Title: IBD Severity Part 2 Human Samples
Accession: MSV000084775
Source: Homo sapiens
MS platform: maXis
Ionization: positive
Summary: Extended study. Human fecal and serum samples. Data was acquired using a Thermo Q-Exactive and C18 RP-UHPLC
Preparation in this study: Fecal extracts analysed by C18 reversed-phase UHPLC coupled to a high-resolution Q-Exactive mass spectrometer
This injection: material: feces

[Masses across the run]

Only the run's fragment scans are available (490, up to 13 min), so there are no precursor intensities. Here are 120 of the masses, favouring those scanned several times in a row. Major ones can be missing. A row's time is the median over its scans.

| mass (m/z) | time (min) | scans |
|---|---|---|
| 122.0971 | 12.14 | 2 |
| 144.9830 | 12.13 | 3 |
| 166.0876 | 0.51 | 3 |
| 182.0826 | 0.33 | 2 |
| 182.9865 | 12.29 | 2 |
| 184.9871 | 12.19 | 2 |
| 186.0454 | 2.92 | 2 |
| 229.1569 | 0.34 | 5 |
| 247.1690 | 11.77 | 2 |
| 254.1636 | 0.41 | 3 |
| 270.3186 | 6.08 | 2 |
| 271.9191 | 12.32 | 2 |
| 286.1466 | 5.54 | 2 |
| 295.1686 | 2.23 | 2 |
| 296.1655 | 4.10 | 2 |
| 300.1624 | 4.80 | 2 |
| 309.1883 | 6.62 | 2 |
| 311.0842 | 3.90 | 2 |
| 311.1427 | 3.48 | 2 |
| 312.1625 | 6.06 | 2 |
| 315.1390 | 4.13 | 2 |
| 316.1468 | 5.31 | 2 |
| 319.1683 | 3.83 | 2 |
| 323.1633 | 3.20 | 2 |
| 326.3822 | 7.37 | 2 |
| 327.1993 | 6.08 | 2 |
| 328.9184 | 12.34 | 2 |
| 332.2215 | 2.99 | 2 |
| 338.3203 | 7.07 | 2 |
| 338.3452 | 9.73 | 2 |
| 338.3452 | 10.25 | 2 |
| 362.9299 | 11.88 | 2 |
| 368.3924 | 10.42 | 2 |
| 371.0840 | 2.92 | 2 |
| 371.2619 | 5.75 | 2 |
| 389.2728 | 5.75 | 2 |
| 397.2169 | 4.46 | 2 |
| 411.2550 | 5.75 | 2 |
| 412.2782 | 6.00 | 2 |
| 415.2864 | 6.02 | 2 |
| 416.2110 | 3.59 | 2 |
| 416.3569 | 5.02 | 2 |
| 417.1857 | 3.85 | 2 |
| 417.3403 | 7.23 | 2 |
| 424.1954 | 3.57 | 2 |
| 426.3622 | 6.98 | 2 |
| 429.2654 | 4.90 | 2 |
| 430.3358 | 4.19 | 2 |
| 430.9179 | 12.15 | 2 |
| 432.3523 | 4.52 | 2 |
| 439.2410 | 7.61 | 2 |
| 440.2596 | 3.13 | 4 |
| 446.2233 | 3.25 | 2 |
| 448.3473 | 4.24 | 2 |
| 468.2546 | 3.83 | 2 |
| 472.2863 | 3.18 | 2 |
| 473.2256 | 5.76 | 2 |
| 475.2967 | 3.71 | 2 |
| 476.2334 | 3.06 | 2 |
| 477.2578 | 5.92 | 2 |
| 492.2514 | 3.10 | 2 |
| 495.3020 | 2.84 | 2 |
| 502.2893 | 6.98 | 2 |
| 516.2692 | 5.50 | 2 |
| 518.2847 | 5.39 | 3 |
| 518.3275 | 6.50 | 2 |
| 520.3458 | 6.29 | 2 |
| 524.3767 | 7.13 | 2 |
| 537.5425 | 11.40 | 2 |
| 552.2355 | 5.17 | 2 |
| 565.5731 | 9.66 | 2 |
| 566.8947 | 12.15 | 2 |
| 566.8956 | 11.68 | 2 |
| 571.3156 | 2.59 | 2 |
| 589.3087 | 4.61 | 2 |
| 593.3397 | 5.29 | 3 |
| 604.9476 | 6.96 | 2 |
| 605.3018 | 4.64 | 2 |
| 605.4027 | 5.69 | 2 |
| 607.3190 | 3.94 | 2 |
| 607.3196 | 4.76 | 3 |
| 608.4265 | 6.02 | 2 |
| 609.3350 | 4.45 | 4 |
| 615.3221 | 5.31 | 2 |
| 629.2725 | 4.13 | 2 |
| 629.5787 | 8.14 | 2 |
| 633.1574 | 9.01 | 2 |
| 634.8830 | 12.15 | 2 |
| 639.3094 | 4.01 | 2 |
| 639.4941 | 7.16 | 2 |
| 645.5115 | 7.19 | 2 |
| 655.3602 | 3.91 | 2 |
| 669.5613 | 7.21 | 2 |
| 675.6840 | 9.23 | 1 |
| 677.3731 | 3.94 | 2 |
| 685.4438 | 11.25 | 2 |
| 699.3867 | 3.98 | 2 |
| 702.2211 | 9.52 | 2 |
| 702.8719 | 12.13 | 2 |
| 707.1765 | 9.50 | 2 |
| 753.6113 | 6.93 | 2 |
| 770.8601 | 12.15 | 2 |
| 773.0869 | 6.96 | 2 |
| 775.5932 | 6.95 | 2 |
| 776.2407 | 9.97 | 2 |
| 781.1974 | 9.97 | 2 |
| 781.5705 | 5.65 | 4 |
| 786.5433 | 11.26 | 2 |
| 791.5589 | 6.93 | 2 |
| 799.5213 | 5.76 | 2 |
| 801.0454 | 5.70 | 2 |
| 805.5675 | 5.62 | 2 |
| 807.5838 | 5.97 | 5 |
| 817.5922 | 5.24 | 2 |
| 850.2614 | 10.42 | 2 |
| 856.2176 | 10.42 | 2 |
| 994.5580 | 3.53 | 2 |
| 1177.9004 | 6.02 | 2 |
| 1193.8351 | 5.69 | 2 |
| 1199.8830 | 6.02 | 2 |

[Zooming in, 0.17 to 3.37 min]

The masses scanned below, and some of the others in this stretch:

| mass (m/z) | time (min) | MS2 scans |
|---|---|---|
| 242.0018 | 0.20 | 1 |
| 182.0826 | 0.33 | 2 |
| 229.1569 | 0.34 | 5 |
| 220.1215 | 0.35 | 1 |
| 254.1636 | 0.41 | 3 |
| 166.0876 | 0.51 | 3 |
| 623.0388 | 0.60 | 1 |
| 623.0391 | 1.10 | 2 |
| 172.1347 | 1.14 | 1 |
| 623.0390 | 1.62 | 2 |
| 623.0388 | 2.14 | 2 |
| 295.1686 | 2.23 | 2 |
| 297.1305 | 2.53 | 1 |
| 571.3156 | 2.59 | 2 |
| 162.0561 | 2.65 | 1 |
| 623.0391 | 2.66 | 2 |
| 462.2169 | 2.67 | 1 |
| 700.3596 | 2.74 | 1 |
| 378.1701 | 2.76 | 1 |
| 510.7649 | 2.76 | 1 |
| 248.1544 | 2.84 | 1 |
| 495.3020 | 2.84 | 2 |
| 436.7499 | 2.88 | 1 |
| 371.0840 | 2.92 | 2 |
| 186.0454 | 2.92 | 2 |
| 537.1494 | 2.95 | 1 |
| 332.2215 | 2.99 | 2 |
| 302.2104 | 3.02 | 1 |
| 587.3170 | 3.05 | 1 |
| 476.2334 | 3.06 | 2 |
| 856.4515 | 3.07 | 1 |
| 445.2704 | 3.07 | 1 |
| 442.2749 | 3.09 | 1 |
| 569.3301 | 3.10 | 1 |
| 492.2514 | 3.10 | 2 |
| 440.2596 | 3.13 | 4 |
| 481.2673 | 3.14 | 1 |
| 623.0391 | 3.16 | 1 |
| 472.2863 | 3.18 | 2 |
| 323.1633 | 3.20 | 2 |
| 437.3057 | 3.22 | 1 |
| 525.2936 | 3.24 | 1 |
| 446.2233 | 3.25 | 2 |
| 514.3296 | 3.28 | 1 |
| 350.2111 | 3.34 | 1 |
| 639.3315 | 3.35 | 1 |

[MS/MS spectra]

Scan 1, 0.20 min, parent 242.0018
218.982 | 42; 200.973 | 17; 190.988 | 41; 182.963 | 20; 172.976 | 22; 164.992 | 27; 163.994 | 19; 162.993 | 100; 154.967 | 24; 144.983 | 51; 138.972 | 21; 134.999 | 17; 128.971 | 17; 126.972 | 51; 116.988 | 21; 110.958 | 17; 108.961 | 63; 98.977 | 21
Reads as inorganic or metal-containing ion. Estimated probability 0.80.

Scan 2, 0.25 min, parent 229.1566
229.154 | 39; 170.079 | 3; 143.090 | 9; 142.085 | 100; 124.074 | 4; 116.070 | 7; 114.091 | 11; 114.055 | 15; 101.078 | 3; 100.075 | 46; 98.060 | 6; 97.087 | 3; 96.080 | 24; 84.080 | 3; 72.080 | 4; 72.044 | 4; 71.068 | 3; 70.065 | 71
Tentatively Tmap, CC(C(=O)N1CCCC1C(=O)[O-])[N+](C)(C)C (C11H21N2O3, [M]+). Estimated probability 0.64.
Annotated peaks: 70.065: C4H8N+; 96.080: C6H10N+; 98.060: C5H8NO+; 100.075: C5H10NO+; 114.055: C5H8NO2+; 114.091: C6H12NO+; 116.070: C5H10NO2+; 142.085: C7H12NO2+; 229.154: C11H21N2O3+ precursor
Possible structures (probability): Tmap, CC(C(=O)N1CCCC1C(=O)[O-])[N+](C)(C)C as [M]+: 64%; C[N+](C)(C)CCC(=O)N1CCCC1C(=O)O as [M]+ (in silico): 3%; none of these: 33%

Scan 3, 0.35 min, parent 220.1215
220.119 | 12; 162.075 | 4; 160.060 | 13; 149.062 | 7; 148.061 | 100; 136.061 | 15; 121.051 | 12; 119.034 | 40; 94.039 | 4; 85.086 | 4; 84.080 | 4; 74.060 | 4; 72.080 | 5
Tentatively Zeatin, CC(=CCNc1nc[nH]c2ncnc1-2)CO (C10H13N5O, [M+H]+). Estimated probability 0.57. Class: Imidazopyrimidines.
Annotated peaks: 72.080: C4H10N+; 94.039: C4H4N3+; 119.034: C5H3N4+; 121.051: C5H5N4+; 136.061: C5H6N5+; 148.061: C6H6N5+; 160.060: C7H6N5+; 162.075: C7H8N5+; 220.119: C10H14N5O+ precursor
Possible structures for C10H13N5O [M+H]+ (probability): Zeatin, CC(=CCNc1nc[nH]c2ncnc1-2)CO: 57%; 3-ethyl-1-(7H-purin-6-yl)azetidin-3-ol, CCC1(O)CN(c2ncnc3nc[nH]c23)C1: 9%; none of these: 34%

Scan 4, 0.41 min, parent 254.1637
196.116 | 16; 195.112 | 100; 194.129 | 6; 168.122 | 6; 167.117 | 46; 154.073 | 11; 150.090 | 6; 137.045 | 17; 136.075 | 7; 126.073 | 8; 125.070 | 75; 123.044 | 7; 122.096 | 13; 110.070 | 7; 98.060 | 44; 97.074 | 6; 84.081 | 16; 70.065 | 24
[M+H]+ of C11H19N5O2; a weak lead is Verpacamide A, NC(N)=NCCCC1NC(=O)C2CCCN2C1=O or something close to it. Estimated probability 0.65. Class: Carboxylic acids and derivatives.
Annotated peaks: 70.065: C4H8N+; 84.081: C5H10N+; 97.074: C5H9N2+; 98.060: C5H8NO+; 110.070: C5H8N3+; 122.096: C8H12N+; 123.044: C7H7O2+; 125.070: C6H9N2O+; 136.075: C8H10NO+; 137.045: C5H5N4O+; 150.090: C9H12NO+; 167.117: C9H15N2O+; 194.129: C10H16N3O+; 195.112: C10H15N2O2+

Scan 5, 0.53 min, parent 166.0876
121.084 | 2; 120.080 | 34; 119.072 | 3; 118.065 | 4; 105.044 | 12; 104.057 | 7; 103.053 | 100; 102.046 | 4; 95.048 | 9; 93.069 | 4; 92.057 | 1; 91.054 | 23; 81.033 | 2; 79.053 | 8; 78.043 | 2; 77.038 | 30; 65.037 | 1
Tentatively Phenylalanine, NC(Cc1ccccc1)C(=O)O (C9H11NO2, [M+H]+). Estimated probability 0.67.
Annotated peaks: 77.038: C6H5+; 79.053: C6H7+; 91.054: C7H7+; 93.069: C7H9+; 95.048: C6H7O+; 103.053: C8H7+; 118.065: C8H8N+; 120.080: C8H10N+
Possible structures for C9H11NO2 [M+H]+ (probability): Phenylalanine, NC(Cc1ccccc1)C(=O)O: 67%; none of these: 33%

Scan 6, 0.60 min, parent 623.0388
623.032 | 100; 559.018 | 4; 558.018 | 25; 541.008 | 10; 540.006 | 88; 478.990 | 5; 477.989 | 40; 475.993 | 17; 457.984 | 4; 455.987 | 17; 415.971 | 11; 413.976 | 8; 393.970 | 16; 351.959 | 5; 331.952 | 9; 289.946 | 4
Reads as inorganic or metal-containing ion. A better scan would help confirm this. Estimated probability 0.75.

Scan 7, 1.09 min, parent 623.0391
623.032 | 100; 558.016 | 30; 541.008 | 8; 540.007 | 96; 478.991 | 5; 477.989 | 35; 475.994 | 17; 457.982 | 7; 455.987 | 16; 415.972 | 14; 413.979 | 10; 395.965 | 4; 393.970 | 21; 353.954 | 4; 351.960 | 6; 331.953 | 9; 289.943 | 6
Reads as inorganic or metal-containing ion. A better scan would help confirm this. Estimated probability 0.76.

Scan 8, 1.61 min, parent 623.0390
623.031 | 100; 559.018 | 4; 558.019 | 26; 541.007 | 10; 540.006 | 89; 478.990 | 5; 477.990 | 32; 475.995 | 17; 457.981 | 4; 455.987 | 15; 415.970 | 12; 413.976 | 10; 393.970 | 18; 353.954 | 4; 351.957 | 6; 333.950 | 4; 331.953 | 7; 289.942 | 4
Reads as inorganic or metal-containing ion. A better scan would help confirm this. Estimated probability 0.77.

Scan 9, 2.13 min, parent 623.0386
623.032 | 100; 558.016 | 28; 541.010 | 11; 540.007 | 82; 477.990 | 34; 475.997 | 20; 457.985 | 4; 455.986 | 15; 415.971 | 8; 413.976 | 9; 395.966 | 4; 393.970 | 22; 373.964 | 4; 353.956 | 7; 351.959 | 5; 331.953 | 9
Reads as inorganic or metal-containing ion. A better scan would help confirm this. Estimated probability 0.77.

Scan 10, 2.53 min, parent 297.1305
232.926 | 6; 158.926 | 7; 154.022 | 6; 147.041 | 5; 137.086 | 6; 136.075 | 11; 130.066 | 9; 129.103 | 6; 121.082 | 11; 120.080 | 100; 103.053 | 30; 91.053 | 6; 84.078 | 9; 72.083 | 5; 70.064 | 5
[M+H]+ of C14H20N2O3S; a weak lead is H-Phe-Met-OH, CSCCC(NC(=O)C(N)Cc1ccccc1)C(=O)O or something close to it. A better scan would help confirm this. Estimated probability 0.52.
Annotated peaks: 70.064: C4H8N+; 91.053: C7H7+; 103.053: C8H7+; 120.080: C8H10N+; 129.103: C6H13N2O+; 136.075: C8H10NO+

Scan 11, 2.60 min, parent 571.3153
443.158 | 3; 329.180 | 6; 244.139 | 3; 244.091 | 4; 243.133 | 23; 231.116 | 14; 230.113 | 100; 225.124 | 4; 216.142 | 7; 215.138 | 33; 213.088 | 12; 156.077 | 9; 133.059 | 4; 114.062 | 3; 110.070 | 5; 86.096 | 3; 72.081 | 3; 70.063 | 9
Likely formula C25H42N6O9 ([M+H]+, ion C25H43N6O9+). Estimated probability 0.92. Class: Polypeptides. A better scan would help confirm this.
Annotated peaks: 70.063: C4H8N+; 110.070: C5H8N3+; 215.138: C10H19N2O3+; 230.113: C9H16N3O4+
Possible structures for C25H42N6O9 [M+H]+ (probability): CCC(C)C(NC(=O)C(N)CCC(=O)O)C(=O)NC(C(=O)N1CCCC1C(=O)NC(CC(N)=O)C(=O)O)C(C)C: 44%; none of these: 56%

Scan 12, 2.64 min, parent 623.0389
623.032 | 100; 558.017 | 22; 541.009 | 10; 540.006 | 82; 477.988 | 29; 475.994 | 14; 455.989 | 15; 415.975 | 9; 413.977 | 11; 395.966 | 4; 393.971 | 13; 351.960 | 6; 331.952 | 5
Reads as inorganic or metal-containing ion. A better scan would help confirm this. Estimated probability 0.76.

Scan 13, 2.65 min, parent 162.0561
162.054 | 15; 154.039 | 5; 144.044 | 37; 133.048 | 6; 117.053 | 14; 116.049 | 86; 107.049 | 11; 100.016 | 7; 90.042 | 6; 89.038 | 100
Tentatively 2,4-Quinolinediol, Oc1cc(O)c2ccccc2n1 (C9H7NO2, [M+H]+). Estimated probability 0.61. Class: Quinolines and derivatives.
Annotated peaks: 89.038: C7H5+; 107.049: C7H7O+; 116.049: C8H6N+; 144.044: C9H6NO+; 162.054: C9H8NO2+ precursor
Possible structures for C9H7NO2 [M+H]+ (probability): 2,4-Quinolinediol, Oc1cc(O)c2ccccc2n1: 61%; 2,8-Quinolinediol, O=c1ccc2cccc(O)c2[nH]1: 4%; none of these: 35%

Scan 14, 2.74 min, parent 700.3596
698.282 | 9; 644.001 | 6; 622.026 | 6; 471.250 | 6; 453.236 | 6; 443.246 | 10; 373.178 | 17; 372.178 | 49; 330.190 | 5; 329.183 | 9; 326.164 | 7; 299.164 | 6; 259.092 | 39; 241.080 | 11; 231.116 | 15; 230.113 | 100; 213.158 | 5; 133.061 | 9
[M+H]+ of C30H49N7O12; a weak lead is CCC(C)C(NC(=O)C(CCC(=O)O)NC(=O)C(N)CCC(=O)O)C(=O)NC(C(=O)N1CCCC1C(=O)NC(CC(N)=O)C(=O)O)C(C)C or something close to it. A better scan would help confirm this. Estimated probability 0.51.
Annotated peaks: 133.061: C4H9N2O3+; 213.158: C11H21N2O2+
Possible structures for C30H49N7O12 [M+H]+ (probability): CCC(C)C(NC(=O)C(CCC(=O)O)NC(=O)C(N)CCC(=O)O)C(=O)NC(C(=O)N1CCCC1C(=O)NC(CC(N)=O)C(=O)O)C(C)C: 24%; none of these: 76%

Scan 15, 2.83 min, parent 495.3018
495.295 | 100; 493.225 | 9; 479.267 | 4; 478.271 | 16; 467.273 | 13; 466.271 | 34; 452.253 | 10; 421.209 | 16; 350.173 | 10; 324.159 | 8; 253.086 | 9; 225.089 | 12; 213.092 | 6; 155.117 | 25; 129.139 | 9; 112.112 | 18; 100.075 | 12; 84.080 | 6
Likely formula C28H38N4O4 ([M+H]+, ion C28H39N4O4+). A better scan would help confirm this. Estimated probability 0.83.
Annotated peaks: 84.080: C5H10N+; 100.075: C5H10NO+; 112.112: C7H14N+; 129.139: C7H17N2+; 155.117: C8H15N2O+; 213.092: C14H13O2+; 225.089: C15H13O2+; 253.086: C16H13O3+; 324.159: C20H22NO3+; 350.173: C22H24NO3+; 421.209: C25H29N2O4+; 452.253: C26H34N3O4+; 466.271: C27H36N3O4+; 478.271: C28H36N3O4+; 479.267: C27H35N4O4+; 495.295: C28H39N4O4+ precursor
Possible structures for C28H38N4O4 [M+H]+ (probability): O=C1CC2NCCCNCCCCN(CCCN1)C(=O)CCc1ccc(O)c(c1)Oc1ccc2cc1 (in silico): 15%; none of these: 85%

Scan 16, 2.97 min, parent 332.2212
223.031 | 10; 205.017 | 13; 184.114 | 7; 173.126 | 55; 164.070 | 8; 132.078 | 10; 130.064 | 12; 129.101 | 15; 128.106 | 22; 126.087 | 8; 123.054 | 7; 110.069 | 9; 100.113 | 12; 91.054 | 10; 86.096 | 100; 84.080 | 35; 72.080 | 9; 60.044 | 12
Likely formula C15H29N3O5 ([M+H]+, ion C15H30N3O5+). Estimated probability 0.85. Class: Carboxylic acids and derivatives. A better scan would help confirm this.
Annotated peaks: 60.044: C2H6NO+; 72.080: C4H10N+; 84.080: C5H10N+; 86.096: C5H12N+; 91.054: C7H7+; 100.113: C6H14N+; 110.069: C5H8N3+; 123.054: C6H7N2O+; 128.106: C7H14NO+; 129.101: C6H13N2O+; 130.064: C9H8N+; 164.070: C9H10NO2+; 173.126: C8H17N2O2+
Possible structures for C15H29N3O5 [M+H]+ (probability): Ser-Ile-Ile, CCC(C)C(NC(=O)C(NC(=O)C(N)CO)C(C)CC)C(=O)O: 13%; Ser-Ile-Leu, CCC(C)C(NC(=O)C(N)CO)C(=O)NC(CC(C)C)C(=O)O: 8%; Ser-Leu-Leu, CC(C)CC(NC(=O)C(CC(C)C)NC(=O)C(N)CO)C(=O)O: 3%; Ser-Leu-Ile, CCC(C)C(NC(=O)C(CC(C)C)NC(=O)C(N)CO)C(=O)O: 3%; none of these: 73%

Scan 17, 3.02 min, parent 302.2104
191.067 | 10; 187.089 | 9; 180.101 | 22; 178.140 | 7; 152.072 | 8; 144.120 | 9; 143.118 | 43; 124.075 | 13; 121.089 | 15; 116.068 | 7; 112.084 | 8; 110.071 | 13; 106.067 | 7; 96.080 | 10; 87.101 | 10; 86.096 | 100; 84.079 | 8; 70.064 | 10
Likely formula C14H27N3O4 ([M+H]+, ion C14H28N3O4+). A better scan would help confirm this. Estimated probability 0.86.
Annotated peaks: 70.064: C4H8N+; 84.079: C5H10N+; 86.096: C5H12N+; 96.080: C6H10N+; 110.071: C5H8N3+; 116.068: C5H10NO2+; 124.075: C7H10NO+; 143.118: C7H15N2O+

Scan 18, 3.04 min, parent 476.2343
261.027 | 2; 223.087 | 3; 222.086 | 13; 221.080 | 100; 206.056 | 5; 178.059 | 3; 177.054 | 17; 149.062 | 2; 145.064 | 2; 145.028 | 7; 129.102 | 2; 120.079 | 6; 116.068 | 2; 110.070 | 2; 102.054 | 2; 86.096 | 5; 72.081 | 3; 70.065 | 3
Ion formula probably C25H34NO8+. A better scan would help confirm this. Estimated probability 0.58.
Annotated peaks: 86.096: C5H12N+; 120.079: C8H10N+; 145.028: C9H5O2+; 177.054: C10H9O3+; 221.080: C12H13O4+

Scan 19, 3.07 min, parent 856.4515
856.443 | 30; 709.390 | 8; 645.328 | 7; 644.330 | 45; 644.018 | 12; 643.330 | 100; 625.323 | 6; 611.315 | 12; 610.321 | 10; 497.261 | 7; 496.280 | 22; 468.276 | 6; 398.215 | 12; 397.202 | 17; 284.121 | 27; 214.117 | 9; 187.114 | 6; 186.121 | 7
Likely formula C37H61N9O14 ([M+H]+, ion C37H62N9O14+). A better scan would help confirm this. Estimated probability 0.73.

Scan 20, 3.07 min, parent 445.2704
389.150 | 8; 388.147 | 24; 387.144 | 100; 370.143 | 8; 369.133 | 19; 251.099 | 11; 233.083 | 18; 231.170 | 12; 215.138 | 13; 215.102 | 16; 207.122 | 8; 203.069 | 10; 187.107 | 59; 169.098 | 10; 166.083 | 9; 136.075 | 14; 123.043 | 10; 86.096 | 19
Likely formula C20H36N4O7 ([M+H]+, ion C20H37N4O7+). Estimated probability 0.89. Class: Polypeptides. A better scan would help confirm this.
Annotated peaks: 86.096: C5H12N+; 123.043: C7H7O2+; 136.075: C8H10NO+; 169.098: C8H13N2O2+; 187.107: C8H15N2O3+; 203.069: C12H11O3+; 215.102: C9H15N2O4+; 215.138: C10H19N2O3+; 231.170: C11H23N2O3+; 233.083: C14H9N4+; 251.099: C7H15N4O6+
Possible structures for C20H36N4O7 [M+H]+ (probability): CC(C)CC(NC(=O)C(NC(=O)C(N)CC(=O)O)C(C)C)C(=O)NC(C(=O)O)C(C)C (in silico): 13%; CCC(C)C(NC(=O)C(NC(=O)C(N)CC(=O)O)C(C)C)C(=O)NC(C(=O)O)C(C)C (in silico): 4%; none of these: 83%

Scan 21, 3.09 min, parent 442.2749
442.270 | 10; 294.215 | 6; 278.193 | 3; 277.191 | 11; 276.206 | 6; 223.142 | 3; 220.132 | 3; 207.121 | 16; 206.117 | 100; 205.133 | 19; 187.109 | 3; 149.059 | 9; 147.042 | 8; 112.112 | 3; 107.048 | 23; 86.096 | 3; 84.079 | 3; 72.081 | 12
Likely formula C25H35N3O4 ([M+H]+, ion C25H36N3O4+). Estimated probability 0.85. Class: Phenols.
Annotated peaks: 72.081: C4H10N+; 107.048: C7H7O+; 147.042: C9H7O2+; 149.059: C9H9O2+; 205.133: C12H17N2O+; 206.117: C12H16NO2+; 276.206: C16H26N3O+; 294.215: C16H28N3O2+; 442.270: C25H36N3O4+ precursor
Possible structures for C25H35N3O4 [M+H]+ (probability): NCCCCN(CCCNC(=O)CCc1ccc(O)cc1)C(=O)CCc1ccc(O)cc1 (in silico): 11%; O=C(CCc1ccc(O)cc1)NCCCCNCCCNC(=O)CCc1ccc(O)cc1 (in silico): 5%; none of these: 84%

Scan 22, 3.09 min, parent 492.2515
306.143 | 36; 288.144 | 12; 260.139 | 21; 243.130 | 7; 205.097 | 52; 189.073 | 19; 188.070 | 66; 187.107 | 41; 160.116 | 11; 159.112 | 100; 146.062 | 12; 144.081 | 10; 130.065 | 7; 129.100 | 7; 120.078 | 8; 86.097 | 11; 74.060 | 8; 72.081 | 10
Likely formula C23H33N5O7 ([M+H]+, ion C23H34N5O7+). A better scan would help confirm this. Estimated probability 0.92.
Annotated peaks: 72.081: C4H10N+; 74.060: C3H8NO+; 86.097: C5H12N+; 130.065: C9H8N+; 144.081: C10H10N+; 159.112: C7H15N2O2+; 187.107: C8H15N2O3+; 188.070: C11H10NO2+; 205.097: C11H13N2O2+; 260.139: C14H18N3O2+; 306.143: C15H20N3O4+
Possible structures for C23H33N5O7 [M+H]+ (probability): CC(C)C(NC(=O)C(N)CO)C(=O)NC(C(=O)NC(Cc1c[nH]c2ccccc12)C(=O)O)C(C)O (in silico): 19%; none of these: 81%

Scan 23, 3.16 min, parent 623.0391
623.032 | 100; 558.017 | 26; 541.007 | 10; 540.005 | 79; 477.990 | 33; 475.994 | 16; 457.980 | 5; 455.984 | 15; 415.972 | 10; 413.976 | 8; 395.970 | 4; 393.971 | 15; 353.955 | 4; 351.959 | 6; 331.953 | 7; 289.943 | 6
Reads as inorganic or metal-containing ion. A better scan would help confirm this. Estimated probability 0.76.

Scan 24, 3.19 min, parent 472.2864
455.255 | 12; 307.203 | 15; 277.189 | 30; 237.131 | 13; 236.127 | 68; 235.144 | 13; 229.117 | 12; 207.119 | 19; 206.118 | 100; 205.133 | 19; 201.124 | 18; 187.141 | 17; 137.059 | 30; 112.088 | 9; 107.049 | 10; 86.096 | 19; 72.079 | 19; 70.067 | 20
Ion formula probably C26H38N3O5+. Estimated probability 0.64.
Annotated peaks: 72.079: C4H10N+; 86.096: C5H12N+; 107.049: C7H7O+; 137.059: C8H9O2+; 187.141: C9H19N2O2+; 205.133: C12H17N2O+; 206.118: C12H16NO2+; 229.117: C10H17N2O4+; 235.144: C13H19N2O2+; 236.127: C13H18NO3+; 277.189: C16H25N2O2+; 455.255: C26H35N2O5+
Possible structures for C26H37N3O5 [M+H]+ (probability): COc1cc(CCC(=O)NCCCN(CCCCN)C(=O)CCc2ccc(O)cc2)ccc1O (in silico): 7%; COc1cc(CCC(=O)NCCCCNCCCNC(=O)CCc2ccc(O)cc2)ccc1O (in silico): 3%; none of these: 90%

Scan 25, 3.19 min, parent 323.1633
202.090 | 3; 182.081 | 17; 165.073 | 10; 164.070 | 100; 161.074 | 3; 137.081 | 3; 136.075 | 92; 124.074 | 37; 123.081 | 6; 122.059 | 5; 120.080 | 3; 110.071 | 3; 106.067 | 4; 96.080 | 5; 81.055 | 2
Ion formula probably C16H23N2O5+. A better scan would help confirm this. Estimated probability 0.86.
Annotated peaks: 96.080: C6H10N+; 122.059: C7H8NO+; 123.081: C8H11O+; 124.074: C7H10NO+; 136.075: C8H10NO+; 164.070: C9H10NO2+; 182.081: C9H12NO3+

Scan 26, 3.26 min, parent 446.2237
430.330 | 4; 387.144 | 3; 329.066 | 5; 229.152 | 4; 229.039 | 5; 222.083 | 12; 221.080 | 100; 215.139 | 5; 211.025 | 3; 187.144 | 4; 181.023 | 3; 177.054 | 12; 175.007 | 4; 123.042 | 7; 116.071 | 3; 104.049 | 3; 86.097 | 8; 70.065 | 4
Ion formula probably C24H32NO7+. Estimated probability 0.73.
Annotated peaks: 123.042: C7H7O2+; 177.054: C10H9O3+; 221.080: C12H13O4+

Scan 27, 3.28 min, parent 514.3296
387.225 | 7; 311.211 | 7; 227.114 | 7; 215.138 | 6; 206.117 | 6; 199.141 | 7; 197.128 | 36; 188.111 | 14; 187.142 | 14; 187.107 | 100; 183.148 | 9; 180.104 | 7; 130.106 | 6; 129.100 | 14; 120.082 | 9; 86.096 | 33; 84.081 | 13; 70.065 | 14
Ion formula probably C24H44N5O7+. A better scan would help confirm this. Estimated probability 0.74.
Annotated peaks: 70.065: C4H8N+; 84.081: C5H10N+; 86.096: C5H12N+; 120.082: C8H10N+; 129.100: C6H13N2O+; 183.148: C10H19N2O+; 187.107: C8H15N2O3+; 187.142: C9H19N2O2+; 197.128: C10H17N2O2+; 206.117: C12H16NO2+; 215.138: C10H19N2O3+

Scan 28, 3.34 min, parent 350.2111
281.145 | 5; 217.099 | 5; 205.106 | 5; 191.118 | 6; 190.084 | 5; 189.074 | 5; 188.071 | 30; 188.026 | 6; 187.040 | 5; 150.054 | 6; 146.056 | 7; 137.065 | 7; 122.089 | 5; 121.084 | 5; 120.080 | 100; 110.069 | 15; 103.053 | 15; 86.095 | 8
[M+H]+ of C18H27N3O4; a weak lead is Ala-Phe-Leu, CC(C)CC(NC(=O)C(Cc1ccccc1)NC(=O)C(C)N)C(=O)O or something close to it. Estimated probability 0.51.
Annotated peaks: 86.095: C5H12N+; 103.053: C8H7+; 110.069: C5H8N3+; 120.080: C8H10N+; 146.056: C4H8N3O3+; 150.054: C8H8NO2+; 188.071: C11H10NO2+; 190.084: C11H12NO2+; 191.118: C11H15N2O+; 217.099: C17H13+

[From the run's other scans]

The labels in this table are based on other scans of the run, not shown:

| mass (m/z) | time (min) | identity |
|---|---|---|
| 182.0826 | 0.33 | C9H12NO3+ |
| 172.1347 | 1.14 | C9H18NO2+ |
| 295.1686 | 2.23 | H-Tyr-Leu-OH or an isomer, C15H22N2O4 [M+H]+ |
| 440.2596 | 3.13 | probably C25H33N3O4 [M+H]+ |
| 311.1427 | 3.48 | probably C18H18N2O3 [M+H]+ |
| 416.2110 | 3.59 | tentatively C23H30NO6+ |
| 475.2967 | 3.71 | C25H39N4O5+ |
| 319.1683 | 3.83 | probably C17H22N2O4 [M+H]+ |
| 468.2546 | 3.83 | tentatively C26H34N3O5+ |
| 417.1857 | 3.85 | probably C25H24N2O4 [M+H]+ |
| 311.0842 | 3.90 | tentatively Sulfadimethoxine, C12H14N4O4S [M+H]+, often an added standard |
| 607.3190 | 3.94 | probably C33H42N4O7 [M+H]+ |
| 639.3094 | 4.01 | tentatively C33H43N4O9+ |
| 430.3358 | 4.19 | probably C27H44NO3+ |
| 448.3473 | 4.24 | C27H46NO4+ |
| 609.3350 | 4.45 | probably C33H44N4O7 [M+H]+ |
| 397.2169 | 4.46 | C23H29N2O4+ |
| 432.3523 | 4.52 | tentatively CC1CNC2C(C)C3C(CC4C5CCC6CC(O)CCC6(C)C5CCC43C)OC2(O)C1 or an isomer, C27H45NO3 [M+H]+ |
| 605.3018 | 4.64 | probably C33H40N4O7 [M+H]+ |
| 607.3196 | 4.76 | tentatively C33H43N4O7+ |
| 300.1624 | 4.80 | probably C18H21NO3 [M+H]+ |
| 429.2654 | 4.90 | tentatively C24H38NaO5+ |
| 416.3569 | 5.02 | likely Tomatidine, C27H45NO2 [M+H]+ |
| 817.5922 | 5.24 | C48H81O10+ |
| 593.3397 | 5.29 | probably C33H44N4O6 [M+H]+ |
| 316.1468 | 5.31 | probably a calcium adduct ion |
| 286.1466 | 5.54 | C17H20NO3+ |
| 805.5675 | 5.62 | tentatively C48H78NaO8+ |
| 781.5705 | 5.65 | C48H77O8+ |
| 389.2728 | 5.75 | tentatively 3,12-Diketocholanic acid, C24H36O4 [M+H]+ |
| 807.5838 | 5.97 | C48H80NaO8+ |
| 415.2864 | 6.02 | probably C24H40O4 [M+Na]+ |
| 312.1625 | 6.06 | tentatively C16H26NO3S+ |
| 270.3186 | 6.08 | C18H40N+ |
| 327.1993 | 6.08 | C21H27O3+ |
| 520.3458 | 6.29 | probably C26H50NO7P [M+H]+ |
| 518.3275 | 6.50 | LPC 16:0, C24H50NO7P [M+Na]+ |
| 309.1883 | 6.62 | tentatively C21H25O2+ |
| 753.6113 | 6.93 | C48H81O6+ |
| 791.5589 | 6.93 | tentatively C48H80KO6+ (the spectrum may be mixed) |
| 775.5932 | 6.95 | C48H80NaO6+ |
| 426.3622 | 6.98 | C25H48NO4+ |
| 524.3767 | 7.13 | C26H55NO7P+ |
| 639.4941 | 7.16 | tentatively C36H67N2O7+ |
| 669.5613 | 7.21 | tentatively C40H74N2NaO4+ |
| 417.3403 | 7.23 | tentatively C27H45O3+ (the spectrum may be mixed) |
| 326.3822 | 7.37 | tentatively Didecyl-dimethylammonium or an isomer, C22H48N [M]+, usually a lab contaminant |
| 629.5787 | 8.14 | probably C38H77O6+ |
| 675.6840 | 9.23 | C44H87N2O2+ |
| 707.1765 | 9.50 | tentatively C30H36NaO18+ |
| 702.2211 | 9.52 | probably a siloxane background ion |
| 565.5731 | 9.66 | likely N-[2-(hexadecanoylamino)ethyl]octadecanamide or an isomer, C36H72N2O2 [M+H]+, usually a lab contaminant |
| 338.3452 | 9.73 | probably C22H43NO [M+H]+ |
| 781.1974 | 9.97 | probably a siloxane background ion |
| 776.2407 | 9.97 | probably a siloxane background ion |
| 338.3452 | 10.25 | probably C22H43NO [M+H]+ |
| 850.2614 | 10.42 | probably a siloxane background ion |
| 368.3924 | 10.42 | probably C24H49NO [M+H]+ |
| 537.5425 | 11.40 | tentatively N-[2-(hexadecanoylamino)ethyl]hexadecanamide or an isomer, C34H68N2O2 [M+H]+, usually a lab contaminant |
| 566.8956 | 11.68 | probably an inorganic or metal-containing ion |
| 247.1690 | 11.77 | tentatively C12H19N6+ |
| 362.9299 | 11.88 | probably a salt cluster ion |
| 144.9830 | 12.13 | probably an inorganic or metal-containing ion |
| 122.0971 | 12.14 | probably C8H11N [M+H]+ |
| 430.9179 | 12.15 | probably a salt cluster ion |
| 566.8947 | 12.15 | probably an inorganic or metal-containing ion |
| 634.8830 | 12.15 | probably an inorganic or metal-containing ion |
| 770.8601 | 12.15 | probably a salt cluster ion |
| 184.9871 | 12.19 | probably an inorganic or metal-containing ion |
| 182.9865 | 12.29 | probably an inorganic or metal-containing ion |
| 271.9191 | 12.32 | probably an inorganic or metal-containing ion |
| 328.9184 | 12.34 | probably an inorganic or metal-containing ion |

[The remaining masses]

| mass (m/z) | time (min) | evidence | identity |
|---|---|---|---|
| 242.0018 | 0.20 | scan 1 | probably an inorganic or metal-containing ion |
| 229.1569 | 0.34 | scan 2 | tentatively Tmap, C11H21N2O3 [M]+ |
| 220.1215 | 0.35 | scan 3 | tentatively Zeatin, C10H13N5O [M+H]+ |
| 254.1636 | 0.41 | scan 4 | tentatively Verpacamide A or an isomer, C11H19N5O2 [M+H]+ |
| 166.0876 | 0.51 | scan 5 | tentatively Phenylalanine, C9H11NO2 [M+H]+ |
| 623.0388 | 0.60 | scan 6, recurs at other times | probably an inorganic or metal-containing ion (perhaps background, or a peak's tail) |
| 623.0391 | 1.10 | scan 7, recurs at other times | probably an inorganic or metal-containing ion (perhaps background, or a peak's tail) |
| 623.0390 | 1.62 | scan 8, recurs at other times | probably an inorganic or metal-containing ion (perhaps background, or a peak's tail) |
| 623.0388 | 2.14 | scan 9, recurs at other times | probably an inorganic or metal-containing ion (perhaps background, or a peak's tail) |
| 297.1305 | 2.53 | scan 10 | tentatively H-Phe-Met-OH or an isomer, C14H20N2O3S [M+H]+ |
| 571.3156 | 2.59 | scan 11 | probably C25H42N6O9 [M+H]+ |
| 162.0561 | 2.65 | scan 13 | tentatively 2,4-Quinolinediol, C9H7NO2 [M+H]+ |
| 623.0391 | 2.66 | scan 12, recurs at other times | probably an inorganic or metal-containing ion (perhaps background, or a peak's tail) |
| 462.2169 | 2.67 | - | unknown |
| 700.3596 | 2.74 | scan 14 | tentatively CCC(C)C(NC(=O)C(CCC(=O)O)NC(=O)C(N)CCC(=O)O)C(=O)NC(C(=O)N1CCCC1C(=O)NC(CC(N)=O)C(=O)O)C(C)C or an isomer, C30H49N7O12 [M+H]+ |
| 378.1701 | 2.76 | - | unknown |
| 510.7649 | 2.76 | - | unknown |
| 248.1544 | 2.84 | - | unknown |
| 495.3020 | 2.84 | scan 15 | probably C28H38N4O4 [M+H]+ |
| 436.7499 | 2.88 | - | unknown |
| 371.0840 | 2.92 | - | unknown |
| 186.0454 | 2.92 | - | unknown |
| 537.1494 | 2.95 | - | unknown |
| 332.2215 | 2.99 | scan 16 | probably C15H29N3O5 [M+H]+ |
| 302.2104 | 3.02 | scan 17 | probably C14H27N3O4 [M+H]+ |
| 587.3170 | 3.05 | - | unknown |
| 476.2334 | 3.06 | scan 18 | tentatively C25H34NO8+ |
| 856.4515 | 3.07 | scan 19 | probably C37H61N9O14 [M+H]+ |
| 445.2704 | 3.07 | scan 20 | probably C20H36N4O7 [M+H]+ |
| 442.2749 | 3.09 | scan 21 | probably C25H35N3O4 [M+H]+ |
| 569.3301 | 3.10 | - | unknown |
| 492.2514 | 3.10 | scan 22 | probably C23H33N5O7 [M+H]+ |
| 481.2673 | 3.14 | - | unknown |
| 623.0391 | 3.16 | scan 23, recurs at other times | probably an inorganic or metal-containing ion (perhaps background, or a peak's tail) |
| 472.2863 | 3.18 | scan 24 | tentatively C26H38N3O5+ |
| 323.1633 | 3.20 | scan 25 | tentatively C16H23N2O5+ |
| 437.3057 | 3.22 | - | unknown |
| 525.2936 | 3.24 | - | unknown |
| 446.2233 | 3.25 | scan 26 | tentatively C24H32NO7+ |
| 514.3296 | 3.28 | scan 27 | tentatively C24H44N5O7+ |
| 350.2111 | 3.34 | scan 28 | tentatively Ala-Phe-Leu or an isomer, C18H27N3O4 [M+H]+ |
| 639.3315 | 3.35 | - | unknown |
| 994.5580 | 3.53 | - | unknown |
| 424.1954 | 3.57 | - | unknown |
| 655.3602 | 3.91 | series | likely an ethoxylated polymer, one of a series with steps of C2H4O |
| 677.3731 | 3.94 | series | likely an ethoxylated polymer, one of a series with steps of C2H4O |
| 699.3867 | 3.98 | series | likely an ethoxylated polymer, one of a series with steps of C2H4O |
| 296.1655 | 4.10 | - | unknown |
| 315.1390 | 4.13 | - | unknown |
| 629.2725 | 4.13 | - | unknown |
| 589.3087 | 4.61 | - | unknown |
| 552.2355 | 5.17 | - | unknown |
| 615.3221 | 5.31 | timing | probably [M+Na]+ of the molecule that gives 593.3397 (C33H44N4O6) |
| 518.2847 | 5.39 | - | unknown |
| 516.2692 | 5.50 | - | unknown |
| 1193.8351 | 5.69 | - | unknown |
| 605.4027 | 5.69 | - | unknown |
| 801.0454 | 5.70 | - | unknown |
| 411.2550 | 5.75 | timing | probably [M+Na]+ of the molecule that gives 389.2728 (tentatively 3,12-Diketocholanic acid) |
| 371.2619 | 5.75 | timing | probably [M+H-H2O]+ of the molecule that gives 389.2728 (tentatively 3,12-Diketocholanic acid) |
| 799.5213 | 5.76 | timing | probably [2M+Na]+ of the molecule that gives 389.2728 (tentatively 3,12-Diketocholanic acid) |
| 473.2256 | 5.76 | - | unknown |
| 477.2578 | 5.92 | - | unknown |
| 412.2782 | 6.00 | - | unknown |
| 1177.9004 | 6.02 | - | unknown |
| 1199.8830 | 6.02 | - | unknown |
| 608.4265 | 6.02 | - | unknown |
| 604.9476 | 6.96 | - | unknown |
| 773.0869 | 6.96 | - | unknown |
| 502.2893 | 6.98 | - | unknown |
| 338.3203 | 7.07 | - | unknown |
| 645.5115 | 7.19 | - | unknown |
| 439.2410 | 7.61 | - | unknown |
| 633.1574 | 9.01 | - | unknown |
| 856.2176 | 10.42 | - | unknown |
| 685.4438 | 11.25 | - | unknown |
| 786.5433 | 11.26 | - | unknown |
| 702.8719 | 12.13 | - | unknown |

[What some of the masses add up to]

- At 5.29 min, 2 masses probably come from one molecule, C33H44N4O6: 593.3397 [M+H]+ and 615.3221 [M+Na]+.
- At 5.75 min, 4 masses probably come from one molecule, tentatively 3,12-Diketocholanic acid (C24H36O4): 389.2728 [M+H]+, 411.2550 [M+Na]+, 371.2619 [M+H-H2O]+ and 799.5213 [2M+Na]+.